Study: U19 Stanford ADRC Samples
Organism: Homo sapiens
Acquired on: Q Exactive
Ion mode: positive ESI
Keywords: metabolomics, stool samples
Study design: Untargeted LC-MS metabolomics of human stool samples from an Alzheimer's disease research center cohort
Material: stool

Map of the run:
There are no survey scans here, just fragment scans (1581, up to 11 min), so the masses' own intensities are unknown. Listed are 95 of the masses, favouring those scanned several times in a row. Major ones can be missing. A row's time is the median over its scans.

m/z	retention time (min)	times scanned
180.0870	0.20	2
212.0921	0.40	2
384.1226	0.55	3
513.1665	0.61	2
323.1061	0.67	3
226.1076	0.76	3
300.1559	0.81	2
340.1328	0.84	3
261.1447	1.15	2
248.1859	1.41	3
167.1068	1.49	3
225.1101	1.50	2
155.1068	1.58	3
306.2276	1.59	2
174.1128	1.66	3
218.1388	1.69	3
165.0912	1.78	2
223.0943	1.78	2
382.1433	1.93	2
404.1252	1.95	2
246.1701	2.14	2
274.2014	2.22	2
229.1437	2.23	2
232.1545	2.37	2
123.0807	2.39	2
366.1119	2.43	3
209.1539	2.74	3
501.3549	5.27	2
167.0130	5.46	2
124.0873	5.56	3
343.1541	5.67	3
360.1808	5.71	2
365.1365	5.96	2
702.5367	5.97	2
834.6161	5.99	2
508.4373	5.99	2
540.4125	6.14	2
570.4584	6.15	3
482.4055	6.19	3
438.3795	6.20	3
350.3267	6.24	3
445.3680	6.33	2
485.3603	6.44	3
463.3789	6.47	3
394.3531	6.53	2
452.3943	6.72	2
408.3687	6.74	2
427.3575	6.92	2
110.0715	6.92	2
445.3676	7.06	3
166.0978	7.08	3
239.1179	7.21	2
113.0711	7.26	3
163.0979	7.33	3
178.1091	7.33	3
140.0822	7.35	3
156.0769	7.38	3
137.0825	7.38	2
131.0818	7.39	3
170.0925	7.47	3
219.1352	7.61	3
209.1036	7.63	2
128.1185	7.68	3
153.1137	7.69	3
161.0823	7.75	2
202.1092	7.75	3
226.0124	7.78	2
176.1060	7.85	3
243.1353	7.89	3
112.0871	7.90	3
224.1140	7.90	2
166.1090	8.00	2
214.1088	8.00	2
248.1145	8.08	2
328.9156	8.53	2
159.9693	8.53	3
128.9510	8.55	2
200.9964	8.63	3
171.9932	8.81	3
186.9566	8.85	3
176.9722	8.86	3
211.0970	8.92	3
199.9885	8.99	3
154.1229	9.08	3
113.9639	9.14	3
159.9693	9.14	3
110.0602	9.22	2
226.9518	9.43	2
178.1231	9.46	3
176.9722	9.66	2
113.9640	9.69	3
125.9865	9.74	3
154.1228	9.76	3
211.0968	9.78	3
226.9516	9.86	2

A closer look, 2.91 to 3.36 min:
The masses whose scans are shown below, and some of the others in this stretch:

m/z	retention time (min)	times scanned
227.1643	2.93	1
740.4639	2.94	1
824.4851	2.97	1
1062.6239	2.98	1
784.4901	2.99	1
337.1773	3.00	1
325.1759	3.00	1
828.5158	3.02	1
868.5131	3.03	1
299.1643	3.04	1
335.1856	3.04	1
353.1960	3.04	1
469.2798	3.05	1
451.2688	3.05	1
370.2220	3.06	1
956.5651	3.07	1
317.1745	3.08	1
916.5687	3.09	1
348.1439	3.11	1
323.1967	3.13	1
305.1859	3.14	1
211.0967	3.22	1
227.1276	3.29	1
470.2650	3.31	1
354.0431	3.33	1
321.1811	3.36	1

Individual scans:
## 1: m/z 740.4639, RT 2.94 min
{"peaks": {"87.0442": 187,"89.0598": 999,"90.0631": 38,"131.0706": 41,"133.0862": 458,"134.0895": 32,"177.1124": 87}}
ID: [M+NH4]+ of C32H66O17, probably HO-PEG16-OH, OCCOCCOCCOCCOCCOCCOCCOCCOCCOCCOCCOCCOCCOCCOCCOCCO. Estimated probability 0.84. Class: Organooxygen compounds.
Chance of each structure for C32H66O17 [M+NH4]+:
84% HO-PEG16-OH, OCCOCCOCCOCCOCCOCCOCCOCCOCCOCCOCCOCCOCCOCCOCCOCCO
16% other
Fragment ions:
177.1124 C8H17O4+ from *CCOCCOCCOCCO
133.0862 C6H13O3+ from *CCOCCOCCO
131.0706 C6H11O3+
89.0598 C4H9O2+ from *CCOCCO
87.0442 C4H7O2+

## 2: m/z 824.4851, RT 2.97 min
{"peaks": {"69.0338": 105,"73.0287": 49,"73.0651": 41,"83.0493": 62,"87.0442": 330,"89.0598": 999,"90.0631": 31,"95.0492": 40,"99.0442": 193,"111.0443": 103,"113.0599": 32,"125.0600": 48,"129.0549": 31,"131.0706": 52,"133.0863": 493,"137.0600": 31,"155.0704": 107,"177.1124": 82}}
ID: Ion formula probably C36H74NO19+. Estimated probability 0.59.
Chance of each structure for C36H70O19 [M+NH4]+:
9% OCCOCCOCCOCCOCCOCCOCCOCCOC1COC2C(OCCOCCOCCOCCOCCOCCOCCO)COC12 (in silico)
3% OCCOCCOCCOCCOCCOCCOCCOCCOCCOC1COC2C(OCCOCCOCCOCCOCCOCCO)COC12 (in silico)
88% other
Fragment ions:
177.1124 C8H17O4+
155.0704 C8H11O3+
133.0863 C6H13O3+
131.0706 C6H11O3+
125.0600 C7H9O2+
111.0443 C6H7O2+
99.0442 C5H7O2+
89.0598 C4H9O2+
87.0442 C4H7O2+
83.0493 C5H7O+
73.0651 C4H9O+
73.0287 C3H5O2+
69.0338 C4H5O+

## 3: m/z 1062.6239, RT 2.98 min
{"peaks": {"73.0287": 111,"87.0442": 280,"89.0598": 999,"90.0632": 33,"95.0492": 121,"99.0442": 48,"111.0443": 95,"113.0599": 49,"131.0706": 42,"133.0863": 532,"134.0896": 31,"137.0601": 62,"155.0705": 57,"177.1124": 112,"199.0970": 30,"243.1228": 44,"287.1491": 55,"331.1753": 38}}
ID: Fragments with one fitting formula: 155.0705 C8H11O3+, 133.0863 C6H13O3+, 111.0443 C6H7O2+, 95.0492 C6H7O+, 89.0598 C4H9O2+, 87.0442 C4H7O2+, 73.0287 C3H5O2+. Commonly read as 133.0863 (polyethylene glycol unit), 89.0598 (polyethylene glycol unit), though other structures fit.

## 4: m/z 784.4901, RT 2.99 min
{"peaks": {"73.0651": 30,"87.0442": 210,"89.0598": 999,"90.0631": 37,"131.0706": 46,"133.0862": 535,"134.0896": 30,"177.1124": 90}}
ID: [M+NH4]+ of C34H70O18, probably HO-PEG17-OH, OCCOCCOCCOCCOCCOCCOCCOCCOCCOCCOCCOCCOCCOCCOCCOCCOCCO. Estimated probability 0.87. Class: Organooxygen compounds.
Chance of each structure for C34H70O18 [M+NH4]+:
87% HO-PEG17-OH, OCCOCCOCCOCCOCCOCCOCCOCCOCCOCCOCCOCCOCCOCCOCCOCCOCCO
13% other
Fragment ions:
177.1124 C8H17O4+ from *CCOCCOCCOCCO
133.0862 C6H13O3+ from *CCOCCOCCO
131.0706 C6H11O3+
89.0598 C4H9O2+ from *CCOCCO
87.0442 C4H7O2+

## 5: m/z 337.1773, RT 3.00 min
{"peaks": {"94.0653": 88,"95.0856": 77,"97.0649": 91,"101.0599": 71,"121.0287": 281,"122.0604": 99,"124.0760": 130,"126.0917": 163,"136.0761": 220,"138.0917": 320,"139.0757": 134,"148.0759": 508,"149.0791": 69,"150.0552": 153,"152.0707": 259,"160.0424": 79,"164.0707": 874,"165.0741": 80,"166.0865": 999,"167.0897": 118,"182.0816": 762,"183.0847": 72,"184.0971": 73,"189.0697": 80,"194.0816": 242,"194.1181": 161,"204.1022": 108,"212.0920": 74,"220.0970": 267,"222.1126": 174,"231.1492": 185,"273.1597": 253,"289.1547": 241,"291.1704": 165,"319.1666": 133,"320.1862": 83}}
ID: Likely formula C17H24N2O5 ([M+H]+, ion C17H25N2O5+). Estimated probability 0.78.
Fragment ions:
319.1666 C17H23N2O4+ loss of H2O
291.1704 C16H23N2O3+ loss of CH2O2
289.1547 C16H21N2O3+ loss of CH4O2
273.1597 C16H21N2O2+ loss of CH2O2 + H2O
231.1492 C14H19N2O+
222.1126 C12H16NO3+
220.0970 C12H14NO3+
212.0920 C10H14NO4+
204.1022 C12H14NO2+
194.1181 C11H16NO2+
194.0816 C10H12NO3+
189.0697 C15H9+
184.0971 C9H14NO3+
182.0816 C9H12NO3+
166.0865 C9H12NO2+
164.0707 C9H10NO2+
152.0707 C8H10NO2+
150.0552 C8H8NO2+
148.0759 C9H10NO+
139.0757 C8H11O2+
138.0917 C8H12NO+
136.0761 C8H10NO+
126.0917 C7H12NO+
124.0760 C7H10NO+
122.0604 C7H8NO+
121.0287 C7H5O2+
101.0599 C5H9O2+
97.0649 C6H9O+
95.0856 C7H11+
94.0653 C6H8N+

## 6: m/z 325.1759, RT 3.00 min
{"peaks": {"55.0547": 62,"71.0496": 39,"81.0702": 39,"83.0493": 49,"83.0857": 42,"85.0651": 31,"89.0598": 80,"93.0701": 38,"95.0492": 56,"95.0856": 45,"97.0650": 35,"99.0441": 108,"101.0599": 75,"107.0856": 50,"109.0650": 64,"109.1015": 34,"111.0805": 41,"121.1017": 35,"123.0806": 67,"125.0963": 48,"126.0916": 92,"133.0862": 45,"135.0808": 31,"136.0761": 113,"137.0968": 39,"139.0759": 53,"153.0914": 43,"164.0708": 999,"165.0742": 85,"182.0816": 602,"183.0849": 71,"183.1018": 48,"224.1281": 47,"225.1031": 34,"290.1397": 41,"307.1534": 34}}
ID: Ion formula probably C16H25N2O5+. This spectrum alone may not be enough to confirm it. Estimated probability 0.70.
Fragment ions:
290.1397 C16H20NO4+ loss of H2O + NH3
224.1281 C12H18NO3+
183.1018 C10H15O3+
182.0816 C9H12NO3+
164.0708 C9H10NO2+
153.0914 C9H13O2+
139.0759 C8H11O2+
136.0761 C8H10NO+
133.0862 C6H13O3+
126.0916 C7H12NO+
125.0963 C8H13O+
123.0806 C8H11O+
111.0805 C7H11O+
109.0650 C7H9O+
107.0856 C8H11+
101.0599 C5H9O2+
99.0441 C5H7O2+
95.0856 C7H11+
95.0492 C6H7O+
89.0598 C4H9O2+
83.0857 C6H11+
83.0493 C5H7O+
55.0547 C4H7+

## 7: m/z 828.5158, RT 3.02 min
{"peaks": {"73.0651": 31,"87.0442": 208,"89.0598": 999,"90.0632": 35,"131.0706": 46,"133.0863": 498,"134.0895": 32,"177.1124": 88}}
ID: [M+NH4]+ of C36H74O19, probably OCCOCCOCCOCCOCCOCCOCCOCCOCCOCCOCCOCCOCCOCCOCCOCCOCCOCCO. Estimated probability 0.70.
Chance of each structure for C36H74O19 [M+NH4]+:
70% OCCOCCOCCOCCOCCOCCOCCOCCOCCOCCOCCOCCOCCOCCOCCOCCOCCOCCO
30% other
Fragment ions:
177.1124 C8H17O4+ from *CCOCCOCCOCCO
133.0863 C6H13O3+ from *CCOCCOCCO
131.0706 C6H11O3+
89.0598 C4H9O2+ from *CCOCCO
87.0442 C4H7O2+

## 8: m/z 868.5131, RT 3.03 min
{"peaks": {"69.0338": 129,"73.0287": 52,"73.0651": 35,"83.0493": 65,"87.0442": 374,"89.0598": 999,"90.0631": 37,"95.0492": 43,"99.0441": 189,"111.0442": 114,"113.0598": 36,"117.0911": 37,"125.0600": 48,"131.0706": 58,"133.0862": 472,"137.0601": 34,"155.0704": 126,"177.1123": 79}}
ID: Fragments with one fitting formula: 155.0704 C8H11O3+, 133.0862 C6H13O3+, 131.0706 C6H11O3+, 111.0442 C6H7O2+, 99.0441 C5H7O2+, 89.0598 C4H9O2+, 87.0442 C4H7O2+, 83.0493 C5H7O+, 73.0287 C3H5O2+, 69.0338 C4H5O+. Commonly read as 133.0862 (polyethylene glycol unit), 89.0598 (polyethylene glycol unit), though other structures fit.

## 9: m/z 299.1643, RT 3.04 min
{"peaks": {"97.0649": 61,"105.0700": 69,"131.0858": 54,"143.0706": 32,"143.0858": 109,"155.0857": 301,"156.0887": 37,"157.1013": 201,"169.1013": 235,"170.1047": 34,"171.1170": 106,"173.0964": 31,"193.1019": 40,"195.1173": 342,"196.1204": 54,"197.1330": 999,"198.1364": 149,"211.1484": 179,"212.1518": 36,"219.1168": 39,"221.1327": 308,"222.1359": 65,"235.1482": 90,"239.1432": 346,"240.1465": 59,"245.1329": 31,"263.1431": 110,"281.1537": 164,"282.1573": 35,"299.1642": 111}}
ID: Ion formula C19H23O3+; adduct and structure open. Estimated probability 1.00.
Fragment ions:
299.1642 C19H23O3+ (precursor)
281.1537 C19H21O2+ loss of H2O
263.1431 C19H19O+ loss of 2 H2O
239.1432 C17H19O+ loss of C2H4O2
235.1482 C18H19+ loss of CH2O2 + H2O
221.1327 C17H17+ loss of C2H6O3
211.1484 C16H19+ loss of C3H4O3
197.1330 C15H17+
195.1173 C15H15+
171.1170 C13H15+
169.1013 C13H13+
157.1013 C12H13+
155.0857 C12H11+
143.0858 C11H11+
131.0858 C10H11+
105.0700 C8H9+
97.0649 C6H9O+

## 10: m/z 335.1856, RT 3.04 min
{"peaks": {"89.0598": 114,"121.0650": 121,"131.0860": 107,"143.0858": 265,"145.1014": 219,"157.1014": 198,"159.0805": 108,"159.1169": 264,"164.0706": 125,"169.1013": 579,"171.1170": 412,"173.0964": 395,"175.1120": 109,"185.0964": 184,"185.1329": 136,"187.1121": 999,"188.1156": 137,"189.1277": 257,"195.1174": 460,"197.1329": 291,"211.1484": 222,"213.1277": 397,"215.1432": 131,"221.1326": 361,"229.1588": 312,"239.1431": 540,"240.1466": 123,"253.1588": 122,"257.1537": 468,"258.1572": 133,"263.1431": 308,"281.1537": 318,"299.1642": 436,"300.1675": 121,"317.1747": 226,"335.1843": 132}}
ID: Ion formula C19H27O5+; adduct and structure open. Estimated probability 1.00.
Fragment ions:
335.1843 C19H27O5+ (precursor)
317.1747 C19H25O4+ loss of H2O
299.1642 C19H23O3+ loss of 2 H2O
281.1537 C19H21O2+ loss of 3 H2O
263.1431 C19H19O+
257.1537 C17H21O2+ loss of C2H6O3
253.1588 C18H21O+
239.1431 C17H19O+
229.1588 C16H21O+
221.1326 C17H17+
215.1432 C15H19O+
213.1277 C15H17O+
211.1484 C16H19+
197.1329 C15H17+
189.1277 C13H17O+
187.1121 C13H15O+
185.1329 C14H17+
185.0964 C13H13O+
175.1120 C12H15O+
173.0964 C12H13O+
171.1170 C13H15+
169.1013 C13H13+
159.1169 C12H15+
159.0805 C11H11O+
157.1014 C12H13+
145.1014 C11H13+
143.0858 C11H11+
131.0860 C10H11+
121.0650 C8H9O+

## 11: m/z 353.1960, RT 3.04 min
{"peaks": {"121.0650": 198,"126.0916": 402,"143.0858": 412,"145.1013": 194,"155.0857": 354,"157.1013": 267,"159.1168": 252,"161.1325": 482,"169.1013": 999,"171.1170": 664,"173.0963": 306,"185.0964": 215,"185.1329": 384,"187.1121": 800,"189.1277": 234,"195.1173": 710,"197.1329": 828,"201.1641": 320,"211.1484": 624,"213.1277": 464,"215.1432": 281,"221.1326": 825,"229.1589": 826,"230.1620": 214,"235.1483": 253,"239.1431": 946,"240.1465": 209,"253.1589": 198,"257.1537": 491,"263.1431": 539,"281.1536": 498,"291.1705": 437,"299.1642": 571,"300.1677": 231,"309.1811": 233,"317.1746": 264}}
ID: Likely calcium adduct ion: CaC13H33N2O6+. Estimated probability 0.50.

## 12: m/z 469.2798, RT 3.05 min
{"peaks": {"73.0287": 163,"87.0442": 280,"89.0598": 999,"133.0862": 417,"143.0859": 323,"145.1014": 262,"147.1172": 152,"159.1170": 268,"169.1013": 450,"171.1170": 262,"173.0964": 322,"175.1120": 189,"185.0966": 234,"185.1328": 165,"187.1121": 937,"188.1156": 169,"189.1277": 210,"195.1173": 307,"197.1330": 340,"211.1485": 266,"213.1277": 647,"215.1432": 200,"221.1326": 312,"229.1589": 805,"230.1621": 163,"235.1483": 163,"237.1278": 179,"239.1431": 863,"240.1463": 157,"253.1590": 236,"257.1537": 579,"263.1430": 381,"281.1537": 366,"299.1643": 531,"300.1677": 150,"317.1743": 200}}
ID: Likely formula C25H40O8 ([M+H]+, ion C25H41O8+). Estimated probability 0.91.
Fragment ions:
257.1537 C17H21O2+
253.1590 C18H21O+
239.1431 C17H19O+
237.1278 C17H17O+
235.1483 C18H19+
229.1589 C16H21O+
221.1326 C17H17+
215.1432 C15H19O+
213.1277 C15H17O+
211.1485 C16H19+
197.1330 C15H17+
195.1173 C15H15+
189.1277 C13H17O+
187.1121 C13H15O+
185.1328 C14H17+
185.0966 C13H13O+
175.1120 C12H15O+
173.0964 C12H13O+
171.1170 C13H15+
169.1013 C13H13+
159.1170 C12H15+
147.1172 C11H15+
145.1014 C11H13+
143.0859 C11H11+
133.0862 C6H13O3+
89.0598 C4H9O2+
87.0442 C4H7O2+
73.0287 C3H5O2+

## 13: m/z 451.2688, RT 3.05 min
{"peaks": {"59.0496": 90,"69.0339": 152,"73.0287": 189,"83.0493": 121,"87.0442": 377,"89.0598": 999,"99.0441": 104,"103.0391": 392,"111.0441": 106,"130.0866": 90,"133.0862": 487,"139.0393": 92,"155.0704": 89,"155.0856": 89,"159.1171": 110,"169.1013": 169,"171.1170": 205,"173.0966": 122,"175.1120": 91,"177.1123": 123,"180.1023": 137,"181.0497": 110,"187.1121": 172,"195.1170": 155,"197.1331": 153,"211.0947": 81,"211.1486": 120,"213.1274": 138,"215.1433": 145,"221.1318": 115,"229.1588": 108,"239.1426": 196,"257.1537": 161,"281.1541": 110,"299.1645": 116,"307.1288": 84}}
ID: Elutes with scan 12, and the two masses fit one molecule, C25H40O8, as [M+H]+ there and [M+H-H2O]+ here. That would make the ion C25H39O7+.
Chance of each structure for C25H38O7 [M+H]+:
15% CCC(C)(C)C(=O)OC1CC(C)=CC2=CC(OO)C(C)C(CCC3CC(O)CC(=O)O3)C21
12% CCC(C)(C)C(=O)OC1CC(C)(OO)C=C2C=CC(C)C(CCC3CC(O)CC(=O)O3)C21
73% other
Fragment ions:
257.1537 C17H21O2+
239.1426 C17H19O+
229.1588 C16H21O+
215.1433 C15H19O+
213.1274 C15H17O+
211.1486 C16H19+
197.1331 C15H17+
195.1170 C15H15+
187.1121 C13H15O+
181.0497 C9H9O4+
175.1120 C12H15O+
173.0966 C12H13O+
171.1170 C13H15+
169.1013 C13H13+
159.1171 C12H15+
155.0856 C12H11+
155.0704 C8H11O3+
139.0393 C7H7O3+
111.0441 C6H7O2+
103.0391 C4H7O3+
99.0441 C5H7O2+
87.0442 C4H7O2+
83.0493 C5H7O+
73.0287 C3H5O2+
69.0339 C4H5O+
59.0496 C3H7O+

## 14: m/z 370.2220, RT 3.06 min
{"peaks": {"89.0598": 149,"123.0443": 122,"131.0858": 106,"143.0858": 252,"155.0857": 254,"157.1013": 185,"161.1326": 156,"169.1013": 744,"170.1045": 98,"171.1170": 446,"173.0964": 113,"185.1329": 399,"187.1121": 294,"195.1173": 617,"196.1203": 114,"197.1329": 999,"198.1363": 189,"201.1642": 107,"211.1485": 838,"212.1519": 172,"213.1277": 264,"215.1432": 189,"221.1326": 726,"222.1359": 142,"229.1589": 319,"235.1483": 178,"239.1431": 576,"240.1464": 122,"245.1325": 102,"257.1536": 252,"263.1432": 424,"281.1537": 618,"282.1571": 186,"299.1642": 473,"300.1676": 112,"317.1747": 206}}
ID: Likely formula C19H28O6 ([M+NH4]+, ion C19H32NO6+). Estimated probability 0.93.
Fragment ions:
317.1747 C19H25O4+ loss of 2 H2O + NH3
299.1642 C19H23O3+
281.1537 C19H21O2+
257.1536 C17H21O2+
239.1431 C17H19O+
235.1483 C18H19+
229.1589 C16H21O+
221.1326 C17H17+
211.1485 C16H19+
201.1642 C15H21+
197.1329 C15H17+
195.1173 C15H15+
187.1121 C13H15O+
185.1329 C14H17+
173.0964 C12H13O+
171.1170 C13H15+
169.1013 C13H13+
161.1326 C12H17+
157.1013 C12H13+
155.0857 C12H11+
143.0858 C11H11+
131.0858 C10H11+
123.0443 C7H7O2+
89.0598 C4H9O2+

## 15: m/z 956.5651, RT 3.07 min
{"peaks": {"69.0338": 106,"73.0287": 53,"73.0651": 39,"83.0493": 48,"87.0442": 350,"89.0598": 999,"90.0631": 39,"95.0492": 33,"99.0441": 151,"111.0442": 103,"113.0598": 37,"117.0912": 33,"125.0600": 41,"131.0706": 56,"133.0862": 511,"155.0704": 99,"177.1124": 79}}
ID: Ion formula probably C42H86NO22+. Estimated probability 0.56.
Chance of each structure for C42H82O22 [M+NH4]+:
11% OCCOCCOCCOCCOCCOCCOCCOCCOCCOC1COC2C(OCCOCCOCCOCCOCCOCCOCCOCCOCCO)COC12 (in silico)
89% other
Fragment ions:
177.1124 C8H17O4+
155.0704 C8H11O3+
133.0862 C6H13O3+
131.0706 C6H11O3+
125.0600 C7H9O2+
111.0442 C6H7O2+
99.0441 C5H7O2+
89.0598 C4H9O2+
87.0442 C4H7O2+
83.0493 C5H7O+
73.0287 C3H5O2+
69.0338 C4H5O+

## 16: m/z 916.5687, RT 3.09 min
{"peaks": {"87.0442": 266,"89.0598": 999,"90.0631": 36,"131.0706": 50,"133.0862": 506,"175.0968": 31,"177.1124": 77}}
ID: [M+NH4]+ of C40H82O21, probably OCCOCCOCCOCCOCCOCCOCCOCCOCCOCCOCCOCCOCCOCCOCCOCCOCCOCCOCCOCCO. Estimated probability 0.77.
Chance of each structure for C40H82O21 [M+NH4]+:
77% OCCOCCOCCOCCOCCOCCOCCOCCOCCOCCOCCOCCOCCOCCOCCOCCOCCOCCOCCOCCO
23% other
Fragment ions:
177.1124 C8H17O4+ from *CCOCCOCCOCCO
133.0862 C6H13O3+ from *CCOCCOCCO
131.0706 C6H11O3+
89.0598 C4H9O2+ from *CCOCCO
87.0442 C4H7O2+

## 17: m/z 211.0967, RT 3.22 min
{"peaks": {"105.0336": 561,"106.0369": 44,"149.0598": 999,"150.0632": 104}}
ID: Tentatively 2-(2-Hydroxyethoxy)ethyl benzoate, O=C(OCCOCCO)c1ccccc1 or a related isomer (C11H14O4, [M+H]+). Estimated probability 0.52.
Chance of each structure for C11H14O4 [M+H]+:
44% 2-(2-Hydroxyethoxy)ethyl benzoate, O=C(OCCOCCO)c1ccccc1
56% other
Fragment ions:
149.0598 C9H9O2+ loss of C2H6O2
105.0336 C7H5O+

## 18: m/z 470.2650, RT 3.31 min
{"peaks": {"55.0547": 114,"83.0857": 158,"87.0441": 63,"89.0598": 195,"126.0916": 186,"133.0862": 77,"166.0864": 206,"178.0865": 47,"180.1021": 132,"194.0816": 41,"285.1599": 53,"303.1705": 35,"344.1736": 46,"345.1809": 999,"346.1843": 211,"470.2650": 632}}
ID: Ion formula probably C26H36N3O5+. May be an in-source fragment. Estimated probability 0.73.
Fragment ions:
470.2650 C26H36N3O5+ (precursor)
345.1809 C19H25N2O4+
285.1599 C17H21N2O2+
194.0816 C10H12NO3+
180.1021 C10H14NO2+
178.0865 C10H12NO2+
166.0864 C9H12NO2+
126.0916 C7H12NO+
87.0441 C4H7O2+
83.0857 C6H11+
55.0547 C4H7+

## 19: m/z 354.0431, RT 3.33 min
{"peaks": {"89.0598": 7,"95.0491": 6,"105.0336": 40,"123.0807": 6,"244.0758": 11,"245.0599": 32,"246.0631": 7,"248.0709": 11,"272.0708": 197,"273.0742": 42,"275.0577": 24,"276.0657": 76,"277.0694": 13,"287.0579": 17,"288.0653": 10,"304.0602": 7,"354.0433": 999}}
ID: Likely formula C18H11NO5S ([M+H]+, ion C18H12NO5S+). Estimated probability 0.96.
Chance of each structure for C18H11NO5S [M+H]+:
34% 2-(1,3-dioxoinden-2-yl)quinoline-8-sulfonic acid, O=C1c2ccccc2C(=O)C1c1ccc2cccc(S(=O)(=O)O)c2n1
8% 9-hydroxy-3-oxo-1-phenylbenzo[f]isoindole-4-sulfonic acid, O=C1N=C(c2ccccc2)c2c1c(S(=O)(=O)O)c1ccccc1c2O
5% 2-(1,3-dioxoinden-2-yl)quinoline-6-sulfonic acid, O=C1c2ccccc2C(=O)C1c1ccc2cc(S(=O)(=O)O)ccc2n1
53% other
Fragment ions:
354.0433 C18H12NO5S+ (precursor)
288.0653 C18H10NO3+ loss of H2O2S
276.0657 C17H10NO3+ loss of CH2O2S
275.0577 C17H9NO3+•
272.0708 C18H10NO2+ loss of H2O3S
248.0709 C16H10NO2+
245.0599 C17H9O2+
244.0758 C17H10NO+
105.0336 C7H5O+

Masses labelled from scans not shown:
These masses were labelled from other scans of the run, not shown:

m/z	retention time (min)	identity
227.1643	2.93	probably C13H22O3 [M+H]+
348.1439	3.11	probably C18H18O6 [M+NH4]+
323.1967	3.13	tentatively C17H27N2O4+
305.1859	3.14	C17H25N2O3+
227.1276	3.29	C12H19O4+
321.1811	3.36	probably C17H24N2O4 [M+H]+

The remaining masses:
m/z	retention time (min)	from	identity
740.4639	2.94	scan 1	likely HO-PEG16-OH, C32H66O17 [M+NH4]+, usually a lab contaminant
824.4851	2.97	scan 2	tentatively C36H74NO19+, in a PEG-type series, so probably a contaminant
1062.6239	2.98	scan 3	unknown
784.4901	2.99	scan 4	likely HO-PEG17-OH, C34H70O18 [M+NH4]+, usually a lab contaminant
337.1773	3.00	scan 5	probably C17H24N2O5 [M+H]+
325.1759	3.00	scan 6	tentatively C16H25N2O5+
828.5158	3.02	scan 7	likely OCCOCCOCCOCCOCCOCCOCCOCCOCCOCCOCCOCCOCCOCCOCCOCCOCCOCCO, C36H74O19 [M+NH4]+, usually a lab contaminant
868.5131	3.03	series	likely a PEG-type polymer or detergent, one of a series 44.026 Da apart in neutral mass
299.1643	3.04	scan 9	C19H23O3+
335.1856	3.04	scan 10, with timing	probably [M+H-H2O]+ of the molecule that gives 370.2220 (C19H28O6)
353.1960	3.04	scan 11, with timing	probably [M+H]+ of the molecule that gives 370.2220 (C19H28O6)
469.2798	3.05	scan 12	probably C25H40O8 [M+H]+
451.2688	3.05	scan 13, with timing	probably [M+H-H2O]+ of the molecule that gives 469.2798 (C25H40O8)
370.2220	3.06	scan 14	probably C19H28O6 [M+NH4]+
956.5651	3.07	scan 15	tentatively C42H86NO22+
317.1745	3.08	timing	probably [M+H-2H2O]+ of the molecule that gives 370.2220 (C19H28O6)
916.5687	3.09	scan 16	likely OCCOCCOCCOCCOCCOCCOCCOCCOCCOCCOCCOCCOCCOCCOCCOCCOCCOCCOCCOCCO, C40H82O21 [M+NH4]+, usually a lab contaminant
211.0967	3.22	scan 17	tentatively 2-(2-Hydroxyethoxy)ethyl benzoate or an isomer, C11H14O4 [M+H]+, usually a lab contaminant
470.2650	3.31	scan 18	tentatively C26H36N3O5+
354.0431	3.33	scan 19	probably C18H11NO5S [M+H]+

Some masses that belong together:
- At 3.05 min, 2 masses probably come from one molecule, C25H40O8: 469.2798 [M+H]+ and 451.2688 [M+H-H2O]+.
- At 3.06 min, 4 masses probably come from one molecule, C19H28O6: 370.2220 [M+NH4]+, 353.1960 [M+H]+, 335.1856 [M+H-H2O]+ and 317.1745 [M+H-2H2O]+.